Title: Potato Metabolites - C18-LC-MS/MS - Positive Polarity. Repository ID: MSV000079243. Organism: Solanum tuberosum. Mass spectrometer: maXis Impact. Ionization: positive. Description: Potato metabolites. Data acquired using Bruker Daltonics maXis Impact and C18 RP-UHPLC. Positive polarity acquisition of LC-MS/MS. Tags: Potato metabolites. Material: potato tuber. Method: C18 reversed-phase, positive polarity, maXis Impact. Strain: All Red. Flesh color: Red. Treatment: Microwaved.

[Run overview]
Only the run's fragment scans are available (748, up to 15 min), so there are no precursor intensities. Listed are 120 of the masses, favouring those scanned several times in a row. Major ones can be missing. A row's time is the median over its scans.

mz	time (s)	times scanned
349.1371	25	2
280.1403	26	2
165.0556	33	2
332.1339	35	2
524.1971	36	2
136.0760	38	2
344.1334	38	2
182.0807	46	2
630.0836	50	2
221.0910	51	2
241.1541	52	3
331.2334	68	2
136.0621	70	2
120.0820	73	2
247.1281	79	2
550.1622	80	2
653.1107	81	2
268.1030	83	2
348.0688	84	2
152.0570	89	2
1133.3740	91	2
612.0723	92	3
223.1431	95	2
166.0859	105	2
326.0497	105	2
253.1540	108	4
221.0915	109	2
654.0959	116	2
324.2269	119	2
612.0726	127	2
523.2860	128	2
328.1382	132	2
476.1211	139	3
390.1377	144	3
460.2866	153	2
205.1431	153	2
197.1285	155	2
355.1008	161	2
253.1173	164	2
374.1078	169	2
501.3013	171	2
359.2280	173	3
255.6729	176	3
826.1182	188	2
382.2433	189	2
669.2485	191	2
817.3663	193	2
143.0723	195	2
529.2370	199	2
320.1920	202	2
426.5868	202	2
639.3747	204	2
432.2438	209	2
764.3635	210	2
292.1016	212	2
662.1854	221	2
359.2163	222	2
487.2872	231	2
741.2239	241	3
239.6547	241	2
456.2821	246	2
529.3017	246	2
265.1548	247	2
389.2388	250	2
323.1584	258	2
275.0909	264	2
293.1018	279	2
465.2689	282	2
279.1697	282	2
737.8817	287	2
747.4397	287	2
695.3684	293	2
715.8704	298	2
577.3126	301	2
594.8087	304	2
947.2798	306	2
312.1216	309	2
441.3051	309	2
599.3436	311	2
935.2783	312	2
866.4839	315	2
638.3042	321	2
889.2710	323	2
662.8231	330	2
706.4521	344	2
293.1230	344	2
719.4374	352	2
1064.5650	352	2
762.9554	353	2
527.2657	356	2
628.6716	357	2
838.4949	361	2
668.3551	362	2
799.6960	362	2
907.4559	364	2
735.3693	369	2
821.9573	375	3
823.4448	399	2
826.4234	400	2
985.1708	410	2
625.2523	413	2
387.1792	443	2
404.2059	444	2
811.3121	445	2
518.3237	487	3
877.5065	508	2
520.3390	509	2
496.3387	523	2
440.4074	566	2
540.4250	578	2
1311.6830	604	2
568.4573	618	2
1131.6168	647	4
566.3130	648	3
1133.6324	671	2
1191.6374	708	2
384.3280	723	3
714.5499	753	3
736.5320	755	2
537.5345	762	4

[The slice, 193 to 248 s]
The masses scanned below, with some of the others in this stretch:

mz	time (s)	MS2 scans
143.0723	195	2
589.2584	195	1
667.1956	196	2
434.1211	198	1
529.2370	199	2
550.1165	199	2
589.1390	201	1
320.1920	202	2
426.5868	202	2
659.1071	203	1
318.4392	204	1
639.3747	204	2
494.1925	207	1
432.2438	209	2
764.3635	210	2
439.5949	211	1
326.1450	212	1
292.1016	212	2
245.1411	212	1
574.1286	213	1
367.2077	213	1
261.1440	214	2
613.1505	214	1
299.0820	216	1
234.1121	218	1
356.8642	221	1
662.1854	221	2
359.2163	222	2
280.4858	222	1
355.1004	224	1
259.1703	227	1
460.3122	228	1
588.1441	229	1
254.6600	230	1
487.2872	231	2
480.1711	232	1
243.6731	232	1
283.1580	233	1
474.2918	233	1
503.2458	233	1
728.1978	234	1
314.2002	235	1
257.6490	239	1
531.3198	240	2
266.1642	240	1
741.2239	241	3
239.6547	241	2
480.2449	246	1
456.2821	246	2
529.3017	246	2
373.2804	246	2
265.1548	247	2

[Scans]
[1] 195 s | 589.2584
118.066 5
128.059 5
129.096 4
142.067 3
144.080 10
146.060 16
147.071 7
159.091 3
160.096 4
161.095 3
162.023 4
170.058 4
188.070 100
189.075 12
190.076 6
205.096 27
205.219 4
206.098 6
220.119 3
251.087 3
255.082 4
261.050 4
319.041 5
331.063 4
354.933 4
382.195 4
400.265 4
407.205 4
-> By mass alone: 144.080 C10H10N+, 118.066 C8H8N+. No formula scored well. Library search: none.

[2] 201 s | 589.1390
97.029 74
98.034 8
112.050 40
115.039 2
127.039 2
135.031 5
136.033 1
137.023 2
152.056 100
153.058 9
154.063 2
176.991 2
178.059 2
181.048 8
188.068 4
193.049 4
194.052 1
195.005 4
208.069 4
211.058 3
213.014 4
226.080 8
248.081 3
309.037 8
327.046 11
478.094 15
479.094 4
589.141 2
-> Composition C19H26N8O12P+; not identified further. Confidence 0.99.
Peaks:
  97.029: C5H5O2+
  112.050: C4H6N3O+
  589.141: precursor

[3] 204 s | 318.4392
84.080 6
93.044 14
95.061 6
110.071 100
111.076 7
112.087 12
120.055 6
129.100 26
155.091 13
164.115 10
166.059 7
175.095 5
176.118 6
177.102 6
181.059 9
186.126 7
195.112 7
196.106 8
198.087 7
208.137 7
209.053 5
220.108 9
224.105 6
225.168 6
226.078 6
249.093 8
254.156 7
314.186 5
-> By mass alone: 95.061 C5H7N2+, 93.044 C5H5N2+, 84.080 C5H10N+. No formula scored well. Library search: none.

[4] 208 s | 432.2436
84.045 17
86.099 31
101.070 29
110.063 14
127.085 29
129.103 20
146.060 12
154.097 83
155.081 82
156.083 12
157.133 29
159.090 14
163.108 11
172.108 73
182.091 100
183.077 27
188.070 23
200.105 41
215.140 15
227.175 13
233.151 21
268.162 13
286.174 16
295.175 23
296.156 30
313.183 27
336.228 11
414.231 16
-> C18H34N5O7+; most likely C18H33N5O7 as [M+H]+. No structure assigned. Confidence 0.94.
Possible structures for C18H33N5O7 [M+H]+ (probability):
  CC(C)CC(NC(=O)C(C)NC(=O)C(N)CCC(N)=O)C(=O)NC(C(=O)O)C(C)O (in silico) (0.12)
  CCC(C)C(NC(=O)C(C)NC(=O)C(N)CCC(N)=O)C(=O)NC(C(=O)O)C(C)O (in silico) (0.04)
  not listed (0.84)
Peaks:
  84.045: C4H6NO+
  101.070: C4H9N2O+
  146.060: C9H8NO+
  154.097: C7H12N3O+
  155.081: C7H11N2O2+
  157.133: C8H17N2O+
  163.108: C6H15N2O3+
  172.108: C7H14N3O2+
  183.077: C8H11N2O3+
  215.140: C10H19N2O3+
  227.175: C12H23N2O2+
  233.151: C10H21N2O4+
  268.162: C8H22N5O5+
  286.174: C8H24N5O6+
  296.156: C9H22N5O6+

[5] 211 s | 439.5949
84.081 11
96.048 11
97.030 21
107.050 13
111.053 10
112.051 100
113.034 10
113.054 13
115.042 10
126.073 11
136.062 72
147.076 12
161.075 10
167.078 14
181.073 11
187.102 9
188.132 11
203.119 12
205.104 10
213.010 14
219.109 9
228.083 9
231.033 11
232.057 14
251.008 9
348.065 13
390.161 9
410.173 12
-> By mass alone: 147.076 C5H11N2O3+, 113.034 C4H5N2O2+, 107.050 C7H7O+, 84.081 C5H10N+. No formula scored well. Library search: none.

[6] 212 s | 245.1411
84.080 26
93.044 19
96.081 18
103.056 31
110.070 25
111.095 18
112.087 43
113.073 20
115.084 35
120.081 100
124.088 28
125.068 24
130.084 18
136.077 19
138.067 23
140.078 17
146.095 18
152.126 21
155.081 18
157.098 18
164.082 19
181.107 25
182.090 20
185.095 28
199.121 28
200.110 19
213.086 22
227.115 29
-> By mass alone: 96.081 C6H10N+, 84.080 C5H10N+. No formula scored well. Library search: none.

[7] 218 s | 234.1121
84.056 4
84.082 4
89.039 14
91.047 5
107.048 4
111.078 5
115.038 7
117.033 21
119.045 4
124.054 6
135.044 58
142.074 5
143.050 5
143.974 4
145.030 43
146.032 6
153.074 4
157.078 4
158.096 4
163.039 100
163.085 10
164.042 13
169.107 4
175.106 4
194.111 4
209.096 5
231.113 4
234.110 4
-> Composition C13H16NO3+; not identified further. Confidence 1.00. Likely class: Cinnamic acids and derivatives.
Peaks:
  84.082: C5H10N+
  89.039: C7H5+
  107.048: C7H7O+
  115.038: C5H7O3+
  117.033: C8H5O+
  135.044: C8H7O2+ loss of C5H9NO
  143.050: C10H7O+ loss of C3H9NO2
  145.030: C9H5O2+ loss of C4H11NO
  163.039: C9H7O3+ loss of C4H9N

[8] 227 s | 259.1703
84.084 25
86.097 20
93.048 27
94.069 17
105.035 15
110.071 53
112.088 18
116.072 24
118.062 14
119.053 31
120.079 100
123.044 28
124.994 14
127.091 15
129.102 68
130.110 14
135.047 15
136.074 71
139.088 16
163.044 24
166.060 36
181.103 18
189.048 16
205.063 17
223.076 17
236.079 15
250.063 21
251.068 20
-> By mass alone: 110.071 C5H8N3+, 86.097 C5H12N+. No formula scored well. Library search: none.

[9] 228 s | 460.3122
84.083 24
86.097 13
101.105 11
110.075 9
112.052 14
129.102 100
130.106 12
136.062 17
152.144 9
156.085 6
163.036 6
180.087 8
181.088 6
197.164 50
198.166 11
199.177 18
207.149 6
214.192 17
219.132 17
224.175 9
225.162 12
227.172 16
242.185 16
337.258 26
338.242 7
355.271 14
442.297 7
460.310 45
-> C21H42N5O6+; most likely C21H41N5O6 as [M+H]+. No structure assigned. Confidence 0.96. Likely class: Polypeptides.
Peaks:
  86.097: C5H12N+
  136.062: C5H6N5+
  152.144: C10H18N+
  180.087: C6H14NO5+
  197.164: C11H21N2O+
  207.149: C12H19N2O+
  214.192: C11H24N3O+
  224.175: C12H22N3O+
  337.258: C17H37O6+
  355.271: C18H35N4O3+
  460.310: precursor

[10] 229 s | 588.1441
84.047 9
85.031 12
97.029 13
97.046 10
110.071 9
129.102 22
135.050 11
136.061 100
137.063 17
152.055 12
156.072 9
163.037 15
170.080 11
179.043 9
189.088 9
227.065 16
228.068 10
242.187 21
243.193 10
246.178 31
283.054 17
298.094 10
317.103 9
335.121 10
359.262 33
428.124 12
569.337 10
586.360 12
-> Best ion formula, uncertain: C20H27N7O12P+. Confidence 0.56.
Possible structures for C20H26N7O12P [M+H]+ (probability):
  Nc1nc2c(ncn2C2OC(CO)C(OP(=O)(O)CCC3OC(n4ccc(=O)[nH]c4=O)C(O)C3O)C2O)c(=O)[nH]1 (0.05)
  Nc1ncnc2c1ncn2C1OC(CO)C(O)C1OCP(=O)(O)OCC1OC(n2ccc(=O)[nH]c2=O)C(O)C1O (0.05)
  not listed (0.90)
Peaks:
  97.029: C5H5O2+
  110.071: C5H8N3+
  136.061: C4H10NO4+
  152.055: C4H10NO5+

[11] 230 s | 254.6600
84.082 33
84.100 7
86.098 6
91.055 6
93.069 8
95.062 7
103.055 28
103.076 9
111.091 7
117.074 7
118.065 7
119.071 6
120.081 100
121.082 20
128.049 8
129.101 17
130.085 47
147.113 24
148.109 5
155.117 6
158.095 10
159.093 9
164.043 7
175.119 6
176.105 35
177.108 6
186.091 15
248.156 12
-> No formula scored well. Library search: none.

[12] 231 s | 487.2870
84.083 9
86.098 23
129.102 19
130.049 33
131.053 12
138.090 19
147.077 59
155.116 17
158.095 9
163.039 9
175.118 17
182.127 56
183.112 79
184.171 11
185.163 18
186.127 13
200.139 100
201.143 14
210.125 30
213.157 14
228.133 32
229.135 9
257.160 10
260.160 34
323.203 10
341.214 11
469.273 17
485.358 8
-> C21H39N6O7+; most likely C21H38N6O7 as [M+H]+. No structure assigned. Confidence 0.94. Likely class: Polypeptides.
Possible structures for C21H38N6O7 [M+H]+ (probability):
  CC(C)CC(NC(=O)C(NC(=O)C(N)CCC(N)=O)C(C)C)C(=O)NC(CCC(N)=O)C(=O)O (in silico) (0.11)
  CCC(C)C(NC(=O)C(NC(=O)C(N)CCC(N)=O)C(C)C)C(=O)NC(CCC(N)=O)C(=O)O (in silico) (0.04)
  not listed (0.85)
Peaks:
  130.049: C5H8NO3+
  138.090: C6H10N4+•
  147.077: C5H11N2O3+
  163.039: C9H7O3+
  175.118: C6H15N4O2+
  182.127: C7H14N6+•
  184.171: C11H22NO+
  200.139: C9H18N3O2+
  210.125: C10H16N3O2+
  257.160: C11H21N4O3+
  260.160: C11H22N3O4+
  323.203: C11H27N6O5+
  341.214: C11H29N6O6+

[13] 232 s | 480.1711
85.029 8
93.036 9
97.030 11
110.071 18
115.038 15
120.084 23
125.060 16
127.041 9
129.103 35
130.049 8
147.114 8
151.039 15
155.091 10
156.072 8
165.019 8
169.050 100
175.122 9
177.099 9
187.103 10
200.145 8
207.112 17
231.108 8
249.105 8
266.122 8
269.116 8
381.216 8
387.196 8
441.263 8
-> C19H30NO13+; most likely C19H26O13 as [M+NH4]+. No structure assigned. Confidence 0.77.
Peaks:
  85.029: C4H5O2+
  125.060: C7H9O2+
  151.039: C8H7O3+
  165.019: C8H5O4+
  169.050: C8H9O4+
  200.145: C14H18N+
  266.122: C10H20NO7+
  269.116: C17H17O3+

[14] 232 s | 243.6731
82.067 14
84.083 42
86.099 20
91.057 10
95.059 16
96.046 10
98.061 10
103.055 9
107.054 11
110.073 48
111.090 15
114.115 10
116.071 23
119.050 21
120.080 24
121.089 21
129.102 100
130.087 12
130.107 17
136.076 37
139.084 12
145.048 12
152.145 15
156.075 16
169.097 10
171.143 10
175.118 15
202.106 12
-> No formula scored well. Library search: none.

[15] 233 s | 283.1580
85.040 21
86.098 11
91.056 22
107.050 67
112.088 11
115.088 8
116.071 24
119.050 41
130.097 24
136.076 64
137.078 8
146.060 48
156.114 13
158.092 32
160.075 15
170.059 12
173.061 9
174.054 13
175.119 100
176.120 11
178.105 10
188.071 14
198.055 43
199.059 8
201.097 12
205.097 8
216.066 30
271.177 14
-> By mass alone: 115.088 C5H11N2O+, 107.050 C7H7O+, 85.040 C3H5N2O+. No formula scored well. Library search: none.

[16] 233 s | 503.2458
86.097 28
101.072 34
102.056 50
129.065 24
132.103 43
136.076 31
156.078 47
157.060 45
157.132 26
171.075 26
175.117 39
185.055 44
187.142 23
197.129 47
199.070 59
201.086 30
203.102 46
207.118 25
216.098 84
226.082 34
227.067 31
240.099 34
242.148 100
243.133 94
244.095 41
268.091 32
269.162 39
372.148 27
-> C20H35N6O9+; most likely C20H34N6O9 as [M+H]+. No structure assigned. Confidence 0.92.
Peaks:
  86.097: C5H12N+
  101.072: C4H9N2O+
  132.103: C6H14NO2+
  136.076: C8H10NO+
  156.078: C6H10N3O2+
  157.060: C6H9N2O3+
  171.075: C5H9N5O2+•
  185.055: C7H9N2O4+
  197.129: C10H17N2O2+
  201.086: C8H13N2O4+
  207.118: C16H15+
  216.098: C8H14N3O4+
  226.082: C9H12N3O4+
  240.099: C10H14N3O4+
  242.148: C9H18N6O2+•

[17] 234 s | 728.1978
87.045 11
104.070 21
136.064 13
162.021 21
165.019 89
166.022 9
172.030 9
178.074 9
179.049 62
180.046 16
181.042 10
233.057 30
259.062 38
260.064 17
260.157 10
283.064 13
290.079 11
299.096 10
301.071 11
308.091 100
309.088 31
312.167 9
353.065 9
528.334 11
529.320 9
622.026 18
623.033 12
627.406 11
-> C30H38N3O16S+; most likely C30H37N3O16S as [M+H]+. No structure assigned. Confidence 0.73. Likely class: Carboxylic acids and derivatives.
Peaks:
  87.045: C4H7O2+
  104.070: C4H10NO2+
  136.064: C7H8N2O+•
  165.019: C8H5O4+
  181.042: C8H9N2OS+
  233.057: C11H9N2O4+
  259.062: C14H11O5+
  283.064: C13H15O5S+
  309.088: C17H13N2O4+
  312.167: C12H26NO8+

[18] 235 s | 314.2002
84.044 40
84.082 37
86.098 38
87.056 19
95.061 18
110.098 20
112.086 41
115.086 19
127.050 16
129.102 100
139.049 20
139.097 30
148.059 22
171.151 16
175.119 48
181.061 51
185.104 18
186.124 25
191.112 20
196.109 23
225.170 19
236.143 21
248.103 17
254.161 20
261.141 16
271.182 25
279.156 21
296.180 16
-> By mass alone: 115.086 C5H11N2O+, 95.061 C5H7N2+, 87.056 C3H7N2O+, 84.082 C5H10N+, 84.044 C4H6NO+. No formula scored well. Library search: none.

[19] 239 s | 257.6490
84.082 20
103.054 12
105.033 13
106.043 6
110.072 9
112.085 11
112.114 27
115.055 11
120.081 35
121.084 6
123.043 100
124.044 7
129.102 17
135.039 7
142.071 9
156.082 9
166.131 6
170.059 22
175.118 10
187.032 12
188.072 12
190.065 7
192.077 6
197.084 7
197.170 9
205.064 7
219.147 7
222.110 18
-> No formula scored well. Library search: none.

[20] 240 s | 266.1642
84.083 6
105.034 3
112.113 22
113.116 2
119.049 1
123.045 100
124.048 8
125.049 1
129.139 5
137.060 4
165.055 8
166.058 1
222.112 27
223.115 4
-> By mass alone: 129.139 C7H17N2+, 112.113 C7H14N+. No formula scored well. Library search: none.

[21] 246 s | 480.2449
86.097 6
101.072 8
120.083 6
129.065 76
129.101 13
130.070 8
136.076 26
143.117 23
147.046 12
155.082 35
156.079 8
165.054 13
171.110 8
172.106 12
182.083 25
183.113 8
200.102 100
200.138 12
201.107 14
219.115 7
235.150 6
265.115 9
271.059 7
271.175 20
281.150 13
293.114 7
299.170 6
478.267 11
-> C22H34N5O7+; most likely C22H33N5O7 as [M+H]+. No structure assigned. Confidence 0.94. Likely class: Polypeptides.
Possible structures for C22H33N5O7 [M+H]+ (probability):
  CC(N)C(=O)NCC(=O)NC(C)C(=O)NC(C(=O)NC(Cc1ccc(O)cc1)C(=O)O)C(C)C (in silico) (0.13)
  CC(NC(=O)C(N)CCC(N)=O)C(=O)NC(C(=O)NC(Cc1ccc(O)cc1)C(=O)O)C(C)C (in silico) (0.04)
  not listed (0.83)
Peaks:
  86.097: C5H12N+
  101.072: C4H9N2O+
  129.065: C5H9N2O2+
  136.076: C8H10NO+
  143.117: C7H15N2O+
  155.082: C7H11N2O2+
  165.054: C9H9O3+
  182.083: C12H10N2+•
  183.113: C9H15N2O2+
  200.102: C8H14N3O3+
  200.138: C9H18N3O2+
  265.115: C8H17N4O6+
  271.175: C12H23N4O3+
  281.150: C14H21N2O4+
  293.114: C14H17N2O5+
  299.170: C13H23N4O4+

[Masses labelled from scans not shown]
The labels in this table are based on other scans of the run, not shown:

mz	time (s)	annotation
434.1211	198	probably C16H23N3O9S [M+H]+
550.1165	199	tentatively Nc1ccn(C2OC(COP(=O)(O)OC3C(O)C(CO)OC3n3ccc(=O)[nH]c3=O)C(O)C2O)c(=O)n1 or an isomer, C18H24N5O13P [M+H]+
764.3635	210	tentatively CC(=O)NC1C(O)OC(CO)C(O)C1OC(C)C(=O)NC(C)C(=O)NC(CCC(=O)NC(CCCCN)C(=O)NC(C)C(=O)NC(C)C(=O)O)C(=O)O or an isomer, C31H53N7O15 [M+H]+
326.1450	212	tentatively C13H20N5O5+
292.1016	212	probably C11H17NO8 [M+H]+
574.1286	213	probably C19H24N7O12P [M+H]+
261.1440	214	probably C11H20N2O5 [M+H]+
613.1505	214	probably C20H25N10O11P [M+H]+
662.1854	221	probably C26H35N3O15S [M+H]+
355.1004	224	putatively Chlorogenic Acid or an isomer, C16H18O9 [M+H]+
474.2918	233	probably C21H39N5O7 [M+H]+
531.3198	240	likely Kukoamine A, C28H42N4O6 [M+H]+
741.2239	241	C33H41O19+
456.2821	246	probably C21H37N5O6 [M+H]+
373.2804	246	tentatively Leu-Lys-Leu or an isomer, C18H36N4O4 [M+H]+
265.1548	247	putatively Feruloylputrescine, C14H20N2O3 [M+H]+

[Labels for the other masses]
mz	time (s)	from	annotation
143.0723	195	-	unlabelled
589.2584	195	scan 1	unlabelled
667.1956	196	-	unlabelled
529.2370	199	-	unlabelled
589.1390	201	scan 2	C19H26N8O12P+
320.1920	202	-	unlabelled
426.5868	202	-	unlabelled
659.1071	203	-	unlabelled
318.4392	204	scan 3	unlabelled
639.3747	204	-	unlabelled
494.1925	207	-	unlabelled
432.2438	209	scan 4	probably C18H33N5O7 [M+H]+
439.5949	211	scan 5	unlabelled
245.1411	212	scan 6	unlabelled
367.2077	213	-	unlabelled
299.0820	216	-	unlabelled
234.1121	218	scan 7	C13H16NO3+
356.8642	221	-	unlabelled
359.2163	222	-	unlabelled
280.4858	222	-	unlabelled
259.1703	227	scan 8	unlabelled
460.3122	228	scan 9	probably C21H41N5O6 [M+H]+
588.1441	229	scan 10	tentatively C20H27N7O12P+
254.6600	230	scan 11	unlabelled
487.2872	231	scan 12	probably C21H38N6O7 [M+H]+
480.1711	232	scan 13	probably C19H26O13 [M+NH4]+
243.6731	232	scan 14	unlabelled
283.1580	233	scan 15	unlabelled
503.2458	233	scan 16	probably C20H34N6O9 [M+H]+
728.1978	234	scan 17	probably C30H37N3O16S [M+H]+
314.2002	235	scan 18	unlabelled
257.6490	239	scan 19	unlabelled
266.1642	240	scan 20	unlabelled
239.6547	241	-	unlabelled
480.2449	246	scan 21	probably C22H33N5O7 [M+H]+
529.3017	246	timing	probably [2M+H]+ of the molecule that gives 265.1548 (putatively Feruloylputrescine)

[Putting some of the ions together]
- At 247 s, 2 masses probably come from one molecule, putatively Feruloylputrescine (C14H20N2O3): 265.1548 [M+H]+ and 529.3017 [2M+H]+.